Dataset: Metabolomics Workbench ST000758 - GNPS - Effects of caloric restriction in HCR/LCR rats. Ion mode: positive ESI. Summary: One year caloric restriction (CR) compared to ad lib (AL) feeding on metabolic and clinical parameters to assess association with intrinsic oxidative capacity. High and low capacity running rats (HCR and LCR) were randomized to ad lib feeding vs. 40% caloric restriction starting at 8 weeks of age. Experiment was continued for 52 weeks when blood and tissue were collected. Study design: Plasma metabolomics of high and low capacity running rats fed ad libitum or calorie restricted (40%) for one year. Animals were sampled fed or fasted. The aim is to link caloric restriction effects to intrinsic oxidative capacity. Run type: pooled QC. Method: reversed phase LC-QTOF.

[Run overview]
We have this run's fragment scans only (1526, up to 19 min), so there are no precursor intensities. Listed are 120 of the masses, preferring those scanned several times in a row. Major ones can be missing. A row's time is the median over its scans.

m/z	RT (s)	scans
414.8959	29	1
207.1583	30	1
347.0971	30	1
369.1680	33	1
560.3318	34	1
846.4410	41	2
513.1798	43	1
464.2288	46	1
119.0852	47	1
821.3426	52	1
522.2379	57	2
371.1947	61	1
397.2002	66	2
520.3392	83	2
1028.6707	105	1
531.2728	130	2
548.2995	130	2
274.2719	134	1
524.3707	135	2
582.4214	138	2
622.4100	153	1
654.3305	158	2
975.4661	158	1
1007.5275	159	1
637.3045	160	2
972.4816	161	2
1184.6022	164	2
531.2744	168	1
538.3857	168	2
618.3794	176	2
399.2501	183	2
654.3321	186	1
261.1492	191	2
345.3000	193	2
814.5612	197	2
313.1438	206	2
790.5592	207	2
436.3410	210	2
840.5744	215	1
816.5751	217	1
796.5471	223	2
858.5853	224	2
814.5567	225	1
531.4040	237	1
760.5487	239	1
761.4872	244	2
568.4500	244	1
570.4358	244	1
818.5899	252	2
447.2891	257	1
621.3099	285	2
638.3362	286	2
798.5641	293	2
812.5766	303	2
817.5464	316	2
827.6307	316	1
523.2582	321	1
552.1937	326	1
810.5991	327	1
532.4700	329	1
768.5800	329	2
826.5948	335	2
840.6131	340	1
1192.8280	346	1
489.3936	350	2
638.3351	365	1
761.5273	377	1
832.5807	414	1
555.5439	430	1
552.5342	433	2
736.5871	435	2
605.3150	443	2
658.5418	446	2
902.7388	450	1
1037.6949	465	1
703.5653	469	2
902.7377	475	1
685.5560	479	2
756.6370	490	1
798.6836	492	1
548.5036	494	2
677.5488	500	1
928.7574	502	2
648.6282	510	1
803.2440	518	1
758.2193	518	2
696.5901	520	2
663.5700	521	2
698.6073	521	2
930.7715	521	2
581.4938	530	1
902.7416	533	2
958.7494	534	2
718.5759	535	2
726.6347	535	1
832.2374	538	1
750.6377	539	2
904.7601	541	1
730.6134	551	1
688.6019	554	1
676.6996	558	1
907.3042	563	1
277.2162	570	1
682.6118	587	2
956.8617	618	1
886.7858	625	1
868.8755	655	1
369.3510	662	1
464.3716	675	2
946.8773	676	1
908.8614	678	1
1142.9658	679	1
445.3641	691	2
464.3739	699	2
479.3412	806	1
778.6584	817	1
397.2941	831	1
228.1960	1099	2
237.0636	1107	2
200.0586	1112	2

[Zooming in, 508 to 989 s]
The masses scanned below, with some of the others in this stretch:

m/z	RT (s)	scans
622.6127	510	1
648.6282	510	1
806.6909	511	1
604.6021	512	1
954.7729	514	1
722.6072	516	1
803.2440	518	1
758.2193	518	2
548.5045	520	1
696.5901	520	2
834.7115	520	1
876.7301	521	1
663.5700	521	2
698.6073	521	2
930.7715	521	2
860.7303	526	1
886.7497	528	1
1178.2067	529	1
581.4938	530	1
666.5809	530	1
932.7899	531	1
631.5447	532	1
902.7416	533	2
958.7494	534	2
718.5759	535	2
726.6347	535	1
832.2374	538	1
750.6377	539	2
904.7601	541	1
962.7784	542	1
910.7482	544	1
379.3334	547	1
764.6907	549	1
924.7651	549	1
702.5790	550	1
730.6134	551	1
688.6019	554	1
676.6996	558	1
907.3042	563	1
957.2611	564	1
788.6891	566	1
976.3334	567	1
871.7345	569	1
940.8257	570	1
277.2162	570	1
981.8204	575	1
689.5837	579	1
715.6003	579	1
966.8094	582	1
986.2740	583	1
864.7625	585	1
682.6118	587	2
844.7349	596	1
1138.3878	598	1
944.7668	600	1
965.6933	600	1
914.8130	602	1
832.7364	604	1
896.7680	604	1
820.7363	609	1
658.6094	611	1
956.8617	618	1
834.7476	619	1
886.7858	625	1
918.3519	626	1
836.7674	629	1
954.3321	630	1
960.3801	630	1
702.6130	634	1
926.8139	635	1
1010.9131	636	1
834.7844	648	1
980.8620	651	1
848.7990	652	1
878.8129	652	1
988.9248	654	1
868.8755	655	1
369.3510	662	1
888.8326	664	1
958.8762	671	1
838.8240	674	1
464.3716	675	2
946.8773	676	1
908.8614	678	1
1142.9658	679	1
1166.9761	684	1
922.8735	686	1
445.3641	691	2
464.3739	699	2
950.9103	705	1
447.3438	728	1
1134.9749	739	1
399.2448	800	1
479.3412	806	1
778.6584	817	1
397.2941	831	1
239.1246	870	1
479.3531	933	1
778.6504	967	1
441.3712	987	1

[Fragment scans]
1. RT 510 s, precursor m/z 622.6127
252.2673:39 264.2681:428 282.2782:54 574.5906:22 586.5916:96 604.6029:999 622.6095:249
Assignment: Cer 18:1;O2/22:0, C40H79NO3, [M+H]+; ceramide by its class-specific fragments. Double-bond positions are not determined.
Assigned peaks:
- m/z 622.6095 C40H80NO3+ (precursor)
- m/z 604.6029 C40H78NO2+ loss of H2O
- m/z 586.5916 C40H76NO+ loss of 2 H2O
- m/z 282.2782 C18H36NO+
- m/z 264.2681 C18H34N+

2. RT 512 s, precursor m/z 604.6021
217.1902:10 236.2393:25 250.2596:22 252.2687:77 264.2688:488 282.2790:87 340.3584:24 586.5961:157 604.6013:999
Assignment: Comes out with scan 1, and the two masses fit one molecule, C40H79NO3, as [M+H]+ there and [M+H-H2O]+ here. The ion is then C40H78NO2+.
Assigned peaks:
- m/z 604.6013 C40H78NO2+ (precursor)
- m/z 586.5961 C40H76NO+ loss of H2O
- m/z 340.3584 C22H46NO+
- m/z 282.2790 C18H36NO+
- m/z 264.2688 C18H34N+
- m/z 252.2687 C17H34N+

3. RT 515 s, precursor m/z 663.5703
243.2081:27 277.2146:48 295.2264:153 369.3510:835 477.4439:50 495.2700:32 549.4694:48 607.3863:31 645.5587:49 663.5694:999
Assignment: Likely formula C45H74O3 ([M+H]+, ion C45H75O3+). (p = 0.97). Likely class: Steroids and steroid derivatives.
Assigned peaks:
- m/z 663.5694 C45H75O3+ (precursor)
- m/z 645.5587 C45H73O2+ loss of H2O
- m/z 549.4694 C38H61O2+ loss of C7H14O
- m/z 477.4439 C35H57+ loss of C10H18O3
- m/z 369.3510 C27H45+
- m/z 295.2264 C18H31O3+
- m/z 277.2146 C18H29O2+
Chance of each structure for C45H74O3 [M+H]+:
- CCCCCc1oc(CCCCCCC(=O)OC2CCC3(C)C(=CCC4C3CCC3(C)C(C(C)CCCC(C)C)CCC43)C2)c(C)c1C, p=0.14
- not listed, p=0.86

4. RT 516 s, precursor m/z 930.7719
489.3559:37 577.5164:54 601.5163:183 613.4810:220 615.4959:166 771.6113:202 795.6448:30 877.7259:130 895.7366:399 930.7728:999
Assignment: Likely formula C57H100O8 ([M+NH4]+, ion C57H104NO8+). (p = 0.94). Likely class: Glycerolipids.
Assigned peaks:
- m/z 930.7728 C57H104NO8+ (precursor)
- m/z 895.7366 C57H99O7+ loss of H2O + NH3
- m/z 877.7259 C57H97O6+ loss of 2 H2O + NH3
- m/z 771.6113 C48H83O7+ loss of C9H21NO
- m/z 615.4959 C39H67O5+
- m/z 613.4810 C39H65O5+
- m/z 601.5163 C39H69O4+
- m/z 577.5164 C37H69O4+
- m/z 489.3559 C30H49O5+

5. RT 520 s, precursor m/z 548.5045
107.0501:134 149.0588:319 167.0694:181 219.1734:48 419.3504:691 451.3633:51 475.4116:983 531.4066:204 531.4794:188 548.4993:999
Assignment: Neutral losses: NH3 to 531.4794. Fragments with one fitting formula: 107.0501 C7H7O+. Formula: undetermined. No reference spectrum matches.

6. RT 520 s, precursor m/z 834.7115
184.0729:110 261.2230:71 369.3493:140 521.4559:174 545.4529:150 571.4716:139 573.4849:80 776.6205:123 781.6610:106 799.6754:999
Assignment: Best ion formula, uncertain: C51H96NO7+. A better scan would help confirm this.

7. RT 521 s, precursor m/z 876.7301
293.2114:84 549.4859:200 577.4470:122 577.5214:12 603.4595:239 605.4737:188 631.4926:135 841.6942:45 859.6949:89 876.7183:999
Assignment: Ion formula C53H98NO8+; adduct and structure open. (p = 0.99).
Assigned peaks:
- m/z 841.6942 C53H93O7+ loss of H2O + NH3
- m/z 631.4926 C39H67O6+
- m/z 605.4737 C37H65O6+
- m/z 603.4595 C37H63O6+
- m/z 577.5214 C37H69O4+
- m/z 577.4470 C35H61O6+
- m/z 549.4859 C35H65O4+
- m/z 293.2114 C18H29O3+

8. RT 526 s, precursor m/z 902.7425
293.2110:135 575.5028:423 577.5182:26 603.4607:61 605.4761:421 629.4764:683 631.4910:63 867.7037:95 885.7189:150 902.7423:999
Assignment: Best ion formula, uncertain: C55H100NO8+.
Assigned peaks:
- m/z 902.7423 C55H100NO8+ (precursor)
- m/z 885.7189 C55H97O8+ loss of NH3
- m/z 867.7037 C55H95O7+ loss of H2O + NH3
- m/z 631.4910 C39H67O6+
- m/z 629.4764 C39H65O6+
- m/z 605.4761 C37H65O6+
- m/z 603.4607 C37H63O6+
- m/z 575.5028 C37H67O4+
- m/z 293.2110 C18H29O3+

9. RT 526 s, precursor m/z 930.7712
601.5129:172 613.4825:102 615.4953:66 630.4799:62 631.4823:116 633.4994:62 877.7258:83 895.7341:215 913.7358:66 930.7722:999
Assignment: Ion formula C57H104NO8+; adduct and structure open. (p = 0.92). Likely class: Glycerolipids.
Assigned peaks:
- m/z 930.7722 C57H104NO8+ (precursor)
- m/z 895.7341 C57H99O7+ loss of H2O + NH3
- m/z 877.7258 C57H97O6+ loss of 2 H2O + NH3
- m/z 633.4994 C38H67NO6+•
- m/z 631.4823 C38H65NO6+•
- m/z 615.4953 C39H67O5+
- m/z 613.4825 C39H65O5+

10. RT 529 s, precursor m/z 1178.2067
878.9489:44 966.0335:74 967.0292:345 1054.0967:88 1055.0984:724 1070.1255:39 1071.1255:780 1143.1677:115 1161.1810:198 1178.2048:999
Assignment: Neutral losses: NH3 to 1161.1810, H2O + NH3 to 1143.1677. Formula: undetermined. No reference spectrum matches.

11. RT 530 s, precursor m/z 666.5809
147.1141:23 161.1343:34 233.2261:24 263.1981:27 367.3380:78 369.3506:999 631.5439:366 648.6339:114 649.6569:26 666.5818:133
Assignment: Likely formula C44H72O3 ([M+NH4]+, ion C44H76NO3+). (p = 0.98). Likely class: Steroids and steroid derivatives.
Assigned peaks:
- m/z 666.5818 C44H76NO3+ (precursor)
- m/z 631.5439 C44H71O2+ loss of H2O + NH3
- m/z 369.3506 C27H45+
- m/z 367.3380 C27H43+
Chance of each structure for C44H72O3 [M+NH4]+:
- CCCCCc1ccc(CCCCCCCC(=O)OC2CCC3(C)C(=CCC4C3CCC3(C)C(C(C)CCCC(C)C)CCC43)C2)o1, p=0.11
- CCCCCc1cc(C)c(CCCCCCC(=O)OC2CCC3(C)C(=CCC4C3CCC3(C)C(C(C)CCCC(C)C)CCC43)C2)o1, p=0.05
- CCCc1cc(C)c(CCCCCCCCC(=O)OC2CCC3(C)C(=CCC4C3CCC3(C)C(C(C)CCCC(C)C)CCC43)C2)o1, p=0.05
- CCCCCCCc1cc(C)c(CCCCC(=O)OC2CCC3(C)C(=CCC4C3CCC3(C)C(C(C)CCCC(C)C)CCC43)C2)o1, p=0.05
- not listed, p=0.74

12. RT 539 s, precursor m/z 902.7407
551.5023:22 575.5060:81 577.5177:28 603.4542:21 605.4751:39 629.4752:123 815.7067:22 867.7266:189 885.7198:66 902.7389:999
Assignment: Ion formula C55H100NO8+; adduct and structure open. (p = 0.99). Likely class: Glycerolipids.
Assigned peaks:
- m/z 902.7389 C55H100NO8+ (precursor)
- m/z 885.7198 C55H97O8+ loss of NH3
- m/z 867.7266 C55H97NO6+•
- m/z 629.4752 C39H65O6+
- m/z 605.4751 C37H65O6+
- m/z 577.5177 C37H69O4+
- m/z 575.5060 C37H67O4+
- m/z 551.5023 C35H67O4+

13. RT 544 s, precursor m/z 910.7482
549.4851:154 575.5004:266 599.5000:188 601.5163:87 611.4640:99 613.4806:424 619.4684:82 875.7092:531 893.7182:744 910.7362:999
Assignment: Ion formula C55H101NNaO7+; adduct and structure open. This ion alone may not settle the call. (p = 0.95).
Assigned peaks:
- m/z 893.7182 C55H98NaO7+ loss of NH3
- m/z 611.4640 C37H64NaO5+

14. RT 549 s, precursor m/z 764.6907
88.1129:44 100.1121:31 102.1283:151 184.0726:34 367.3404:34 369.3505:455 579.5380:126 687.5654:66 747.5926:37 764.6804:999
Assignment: Ion formula C51H90NO3+; adduct and structure open. (p = 0.91). Likely class: Steroids and steroid derivatives.
Assigned peaks:
- m/z 579.5380 C40H69NO+•
- m/z 369.3505 C27H45+

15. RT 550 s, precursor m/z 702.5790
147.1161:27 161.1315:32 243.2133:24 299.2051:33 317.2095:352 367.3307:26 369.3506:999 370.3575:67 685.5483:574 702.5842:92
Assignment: Ion formula C45H77NNaO3+; adduct and structure open. This ion alone may not settle the call. (p = 0.97)

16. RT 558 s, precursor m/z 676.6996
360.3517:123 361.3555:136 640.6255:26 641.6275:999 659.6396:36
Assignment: Likely inorganic or metal-containing ion. (p = 0.80)

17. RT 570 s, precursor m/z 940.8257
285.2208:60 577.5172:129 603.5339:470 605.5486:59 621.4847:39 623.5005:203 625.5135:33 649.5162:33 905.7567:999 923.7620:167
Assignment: Best ion formula, uncertain: C60H110NO6+. The call may need more than this one scan. Much of the strong signal is not assigned to this ion.

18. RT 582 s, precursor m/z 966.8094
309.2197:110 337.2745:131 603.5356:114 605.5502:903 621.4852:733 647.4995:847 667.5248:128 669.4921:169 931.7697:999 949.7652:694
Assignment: Ion formula C59H109NNaO7+; adduct and structure open. This ion alone may not settle the call. (p = 0.91).
Assigned peaks:
- m/z 669.4921 C39H68NNaO6+•
- m/z 667.5248 C41H72NaO5+
- m/z 621.4852 C39H66NaO4+
- m/z 337.2745 C21H37O3+

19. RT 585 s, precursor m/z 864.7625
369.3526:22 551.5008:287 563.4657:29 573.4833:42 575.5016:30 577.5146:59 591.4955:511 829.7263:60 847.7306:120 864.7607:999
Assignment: Ion formula C53H102NO7+; adduct and structure open. (p = 0.99).
Assigned peaks:
- m/z 864.7607 C53H102NO7+ (precursor)
- m/z 829.7263 C53H97O6+ loss of H2O + NH3
- m/z 591.4955 C37H67O5+
- m/z 575.5016 C37H67O4+
- m/z 563.4657 C35H63O5+
- m/z 551.5008 C35H67O4+
- m/z 369.3526 C27H45+

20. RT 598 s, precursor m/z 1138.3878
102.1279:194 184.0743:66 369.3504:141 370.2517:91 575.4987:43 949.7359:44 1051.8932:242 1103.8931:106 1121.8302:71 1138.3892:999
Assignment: Fragments with one fitting formula: 102.1279 C6H16N+. Formula: undetermined. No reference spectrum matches.

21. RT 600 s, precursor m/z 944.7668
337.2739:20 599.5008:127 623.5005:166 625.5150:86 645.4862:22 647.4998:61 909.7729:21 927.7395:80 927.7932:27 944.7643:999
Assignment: Lipid: TG 58:10 (C61H98O6, [M+NH4]+).
Assigned peaks:
- m/z 944.7643 C61H102NO6+ (precursor)
- m/z 927.7395 C61H99O6+ loss of NH3
- m/z 647.4998 C43H67O4+
- m/z 645.4862 C43H65O4+
- m/z 623.5005 C41H67O4+
- m/z 599.5008 C39H67O4+
- m/z 337.2739 C21H37O3+

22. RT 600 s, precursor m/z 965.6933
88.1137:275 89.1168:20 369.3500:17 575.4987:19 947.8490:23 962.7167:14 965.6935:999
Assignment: Comes out with scan 21, and the two masses fit one molecule, C61H98O6, as [M+NH4]+ there and [M+K]+ here. That would make the ion C61H98KO6+.

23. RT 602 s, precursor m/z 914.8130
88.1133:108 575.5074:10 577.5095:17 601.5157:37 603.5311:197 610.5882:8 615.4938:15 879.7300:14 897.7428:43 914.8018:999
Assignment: Likely formula C58H104O6 ([M+NH4]+, ion C58H108NO6+). (p = 0.96). Likely class: Glycerolipids.
Assigned peaks:
- m/z 603.5311 C39H71O4+
- m/z 601.5157 C39H69O4+
- m/z 575.5074 C37H67O4+

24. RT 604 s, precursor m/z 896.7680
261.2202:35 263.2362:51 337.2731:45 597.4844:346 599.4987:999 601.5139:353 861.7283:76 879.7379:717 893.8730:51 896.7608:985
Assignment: Formula only (level 4): ion C57H102NO6+; adduct uncertain.
Assigned peaks:
- m/z 896.7608 C57H102NO6+ (precursor)
- m/z 861.7283 C57H97O5+ loss of H2O + NH3
- m/z 597.4844 C39H65O4+
- m/z 337.2731 C21H37O3+
- m/z 263.2362 C18H31O+

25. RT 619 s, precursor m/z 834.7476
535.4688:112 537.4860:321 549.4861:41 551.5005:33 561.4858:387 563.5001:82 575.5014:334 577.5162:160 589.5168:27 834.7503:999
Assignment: Likely formula C52H96O6 ([M+NH4]+, ion C52H100NO6+). (p = 1.00). Likely class: Glycerolipids.
Assigned peaks:
- m/z 834.7503 C52H100NO6+ (precursor)
- m/z 589.5168 C38H69O4+
- m/z 577.5162 C37H69O4+
- m/z 575.5014 C37H67O4+
- m/z 563.5001 C36H67O4+
- m/z 561.4858 C36H65O4+
- m/z 551.5005 C35H67O4+
- m/z 549.4861 C35H65O4+
- m/z 537.4860 C34H65O4+
- m/z 535.4688 C34H63O4+

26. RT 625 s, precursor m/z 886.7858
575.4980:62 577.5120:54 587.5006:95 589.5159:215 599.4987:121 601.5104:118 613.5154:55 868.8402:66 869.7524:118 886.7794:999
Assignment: Ion formula C56H104NO6+; adduct and structure open. (p = 1.00).
Assigned peaks:
- m/z 886.7794 C56H104NO6+ (precursor)
- m/z 613.5154 C40H69O4+
- m/z 601.5104 C38H67NO4+•
- m/z 589.5159 C38H69O4+
- m/z 587.5006 C38H67O4+

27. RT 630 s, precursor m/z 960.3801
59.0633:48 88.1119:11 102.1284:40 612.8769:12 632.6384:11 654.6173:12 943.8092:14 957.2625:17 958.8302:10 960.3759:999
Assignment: Fragments with one fitting formula: 102.1284 C6H16N+, 88.1119 C5H14N+. Formula: undetermined. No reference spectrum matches.

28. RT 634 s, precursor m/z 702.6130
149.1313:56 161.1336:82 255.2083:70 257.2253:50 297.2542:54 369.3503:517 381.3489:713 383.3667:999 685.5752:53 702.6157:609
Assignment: Level 3: CE 21:5 | C48H76O2 | [M+NH4]+. The chain is known only by its carbons and double bonds.
Assigned peaks:
- m/z 702.6157 C48H80NO2+ (precursor)
- m/z 383.3667 C28H47+
- m/z 369.3503 C27H45+
- m/z 257.2253 C19H29+
- m/z 161.1336 C12H17+

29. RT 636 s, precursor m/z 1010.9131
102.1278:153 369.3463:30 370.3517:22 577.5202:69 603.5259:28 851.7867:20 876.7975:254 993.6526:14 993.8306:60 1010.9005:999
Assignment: Best ion formula, uncertain: C65H120NO6+. (p = 0.76).
Assigned peaks:
- m/z 1010.9005 C65H120NO6+ (precursor)
- m/z 876.7975 C55H106NO6+ loss of C10H14
- m/z 851.7867 C57H103O4+ loss of C8H17NO2
- m/z 603.5259 C38H69NO4+•
- m/z 577.5202 C37H69O4+

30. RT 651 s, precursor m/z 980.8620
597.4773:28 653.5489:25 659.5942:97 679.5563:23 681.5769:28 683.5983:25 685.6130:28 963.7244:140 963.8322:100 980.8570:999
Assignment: [M+NH4]+ of TG 60:6, C63H110O6 (rule-based lipid annotation).
Assigned peaks:
- m/z 980.8570 C63H114NO6+ (precursor)
- m/z 963.8322 C63H111O6+ loss of NH3
- m/z 685.6130 C45H81O4+
- m/z 683.5983 C45H79O4+
- m/z 679.5563 C44H73NO4+•
- m/z 659.5942 C43H79O4+
- m/z 653.5489 C43H73O4+
- m/z 597.4773 C38H63NO4+•

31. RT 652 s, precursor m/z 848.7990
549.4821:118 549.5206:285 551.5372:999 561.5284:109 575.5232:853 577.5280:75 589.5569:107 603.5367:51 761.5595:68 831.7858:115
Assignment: Likely formula C54H102O5 ([M+NH4]+, ion C54H106NO5+). A better scan would help confirm this. (p = 0.80).
Assigned peaks:
- m/z 831.7858 C54H103O5+ loss of NH3
- m/z 589.5569 C39H73O3+
- m/z 561.5284 C37H69O3+
- m/z 551.5372 C36H71O3+
- m/z 549.5206 C36H69O3+

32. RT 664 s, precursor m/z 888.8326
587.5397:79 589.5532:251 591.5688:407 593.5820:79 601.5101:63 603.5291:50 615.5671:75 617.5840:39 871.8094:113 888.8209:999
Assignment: Best ion formula, uncertain: C57H110NO5+.
Assigned peaks:
- m/z 871.8094 C57H107O5+ loss of NH3
- m/z 617.5840 C41H77O3+
- m/z 615.5671 C41H75O3+
- m/z 591.5688 C39H75O3+
- m/z 589.5532 C39H73O3+
- m/z 587.5397 C39H71O3+

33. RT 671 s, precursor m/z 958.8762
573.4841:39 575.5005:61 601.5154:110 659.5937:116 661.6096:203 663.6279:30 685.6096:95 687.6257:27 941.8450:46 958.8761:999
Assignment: Ion formula C61H116NO6+; adduct and structure open. (p = 1.00). Likely class: Glycerolipids.
Assigned peaks:
- m/z 958.8761 C61H116NO6+ (precursor)
- m/z 687.6257 C45H83O4+
- m/z 685.6096 C45H81O4+
- m/z 663.6279 C43H83O4+
- m/z 661.6096 C43H81O4+
- m/z 659.5937 C43H79O4+
- m/z 601.5154 C39H69O4+
- m/z 575.5005 C37H67O4+
- m/z 573.4841 C37H65O4+

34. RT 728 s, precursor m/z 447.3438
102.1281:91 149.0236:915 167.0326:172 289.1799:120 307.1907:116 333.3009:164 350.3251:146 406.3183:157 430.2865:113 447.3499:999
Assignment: Likely formula C28H46O4 ([M+H]+, ion C28H47O4+). (p = 0.96).
Assigned peaks:
- m/z 447.3499 C28H47O4+ (precursor)
- m/z 333.3009 C19H41O4+ loss of C9H6
- m/z 307.1907 C18H27O4+ loss of C10H20
- m/z 289.1799 C18H25O3+ loss of C10H22O
- m/z 149.0236 C8H5O3+

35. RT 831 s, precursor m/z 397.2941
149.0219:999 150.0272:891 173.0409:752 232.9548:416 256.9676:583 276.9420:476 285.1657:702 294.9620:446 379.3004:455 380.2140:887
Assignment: Formula: undetermined. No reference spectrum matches.

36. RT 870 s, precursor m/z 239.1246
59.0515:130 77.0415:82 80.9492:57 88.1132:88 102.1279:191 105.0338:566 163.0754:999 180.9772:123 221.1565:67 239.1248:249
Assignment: Best ion formula, uncertain: C11H20NaO4+. The call may need more than this one scan.

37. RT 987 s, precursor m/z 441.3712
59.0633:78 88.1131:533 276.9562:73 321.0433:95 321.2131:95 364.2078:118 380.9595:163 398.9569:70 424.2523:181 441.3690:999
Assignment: Fragments with one fitting formula: 88.1131 C5H14N+. Formula: undetermined. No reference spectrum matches.

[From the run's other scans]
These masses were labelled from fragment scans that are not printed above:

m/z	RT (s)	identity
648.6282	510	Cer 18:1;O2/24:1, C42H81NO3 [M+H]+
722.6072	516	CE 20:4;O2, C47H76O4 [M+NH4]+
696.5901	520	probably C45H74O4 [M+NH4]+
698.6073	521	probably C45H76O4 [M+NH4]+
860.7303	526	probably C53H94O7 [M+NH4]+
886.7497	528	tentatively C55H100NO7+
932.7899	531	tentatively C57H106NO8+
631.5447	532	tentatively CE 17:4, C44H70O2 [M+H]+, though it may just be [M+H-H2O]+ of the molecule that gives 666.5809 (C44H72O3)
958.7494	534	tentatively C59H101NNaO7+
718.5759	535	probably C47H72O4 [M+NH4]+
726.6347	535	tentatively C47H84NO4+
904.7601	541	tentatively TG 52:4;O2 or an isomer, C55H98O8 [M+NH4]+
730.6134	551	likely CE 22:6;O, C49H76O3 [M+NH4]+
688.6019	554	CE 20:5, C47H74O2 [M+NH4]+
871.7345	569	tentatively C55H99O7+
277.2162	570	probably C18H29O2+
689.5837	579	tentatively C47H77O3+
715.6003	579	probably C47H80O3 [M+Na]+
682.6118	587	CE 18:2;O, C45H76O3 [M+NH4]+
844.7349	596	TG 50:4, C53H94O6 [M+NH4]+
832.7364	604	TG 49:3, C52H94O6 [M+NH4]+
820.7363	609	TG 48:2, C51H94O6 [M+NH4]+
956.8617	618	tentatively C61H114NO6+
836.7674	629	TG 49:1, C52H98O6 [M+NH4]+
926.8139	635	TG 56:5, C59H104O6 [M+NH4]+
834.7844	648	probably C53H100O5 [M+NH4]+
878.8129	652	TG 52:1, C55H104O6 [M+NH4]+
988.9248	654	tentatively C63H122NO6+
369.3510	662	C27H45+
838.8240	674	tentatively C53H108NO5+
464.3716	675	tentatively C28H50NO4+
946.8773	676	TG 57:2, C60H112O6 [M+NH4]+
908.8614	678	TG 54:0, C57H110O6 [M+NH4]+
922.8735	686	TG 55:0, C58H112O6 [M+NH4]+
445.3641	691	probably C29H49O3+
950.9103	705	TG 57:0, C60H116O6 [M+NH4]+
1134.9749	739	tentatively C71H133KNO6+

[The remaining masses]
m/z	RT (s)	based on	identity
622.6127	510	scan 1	Cer 18:1;O2/22:0, C40H79NO3 [M+H]+
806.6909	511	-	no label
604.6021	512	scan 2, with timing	probably [M+H-H2O]+ of the molecule that gives 622.6127 (Cer 18:1;O2/22:0)
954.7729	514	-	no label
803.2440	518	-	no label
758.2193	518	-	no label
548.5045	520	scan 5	no label
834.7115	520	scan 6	tentatively C51H96NO7+
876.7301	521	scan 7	C53H98NO8+
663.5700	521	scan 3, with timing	probably [M+H-H2O]+ of the molecule that gives 698.6073 (C45H76O4)
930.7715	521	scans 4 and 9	probably C57H100O8 [M+NH4]+
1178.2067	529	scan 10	no label
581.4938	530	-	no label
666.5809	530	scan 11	probably C44H72O3 [M+NH4]+
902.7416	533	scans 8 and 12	tentatively C55H100NO8+
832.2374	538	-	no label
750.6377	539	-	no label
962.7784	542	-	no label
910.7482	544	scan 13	probably C55H101NNaO7+
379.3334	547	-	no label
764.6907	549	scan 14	C51H90NO3+
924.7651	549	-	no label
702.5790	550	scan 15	probably C45H77NNaO3+
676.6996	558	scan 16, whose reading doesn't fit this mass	no label
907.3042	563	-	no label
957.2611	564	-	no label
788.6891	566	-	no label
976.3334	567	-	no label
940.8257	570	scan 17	tentatively C60H110NO6+ (the spectrum may be mixed)
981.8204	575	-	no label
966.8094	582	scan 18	probably C59H109NNaO7+
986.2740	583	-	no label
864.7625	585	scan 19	C53H102NO7+
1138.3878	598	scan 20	no label
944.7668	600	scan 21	TG 58:10, C61H98O6 [M+NH4]+
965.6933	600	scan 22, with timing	probably [M+K]+ of the molecule that gives 944.7668 (TG 58:10)
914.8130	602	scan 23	probably C58H104O6 [M+NH4]+
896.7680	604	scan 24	C57H102NO6+
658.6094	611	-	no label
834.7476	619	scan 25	probably C52H96O6 [M+NH4]+
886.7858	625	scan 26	C56H104NO6+
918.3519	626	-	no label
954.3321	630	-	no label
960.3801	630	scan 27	no label
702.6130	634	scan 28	CE 21:5, C48H76O2 [M+NH4]+
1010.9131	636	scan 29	tentatively C65H120NO6+
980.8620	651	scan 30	TG 60:6, C63H110O6 [M+NH4]+
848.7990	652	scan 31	probably C54H102O5 [M+NH4]+
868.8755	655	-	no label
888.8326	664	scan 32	tentatively C57H110NO5+
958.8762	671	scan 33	C61H116NO6+
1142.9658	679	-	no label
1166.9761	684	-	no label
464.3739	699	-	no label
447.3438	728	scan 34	probably C28H46O4 [M+H]+
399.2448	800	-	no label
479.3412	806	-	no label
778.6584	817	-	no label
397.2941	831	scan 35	no label
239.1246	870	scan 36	tentatively C11H20NaO4+
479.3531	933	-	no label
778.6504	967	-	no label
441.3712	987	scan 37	no label

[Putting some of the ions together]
- At 510 s, 2 masses probably come from one molecule, Cer 18:1;O2/22:0 (C40H79NO3): 622.6127 [M+H]+ and 604.6021 [M+H-H2O]+.
- At 521 s, 2 masses probably come from one molecule, C45H76O4: 698.6073 [M+NH4]+ and 663.5700 [M+H-H2O]+.
- At 600 s, 2 masses probably come from one molecule, TG 58:10 (C61H98O6): 944.7668 [M+NH4]+ and 965.6933 [M+K]+.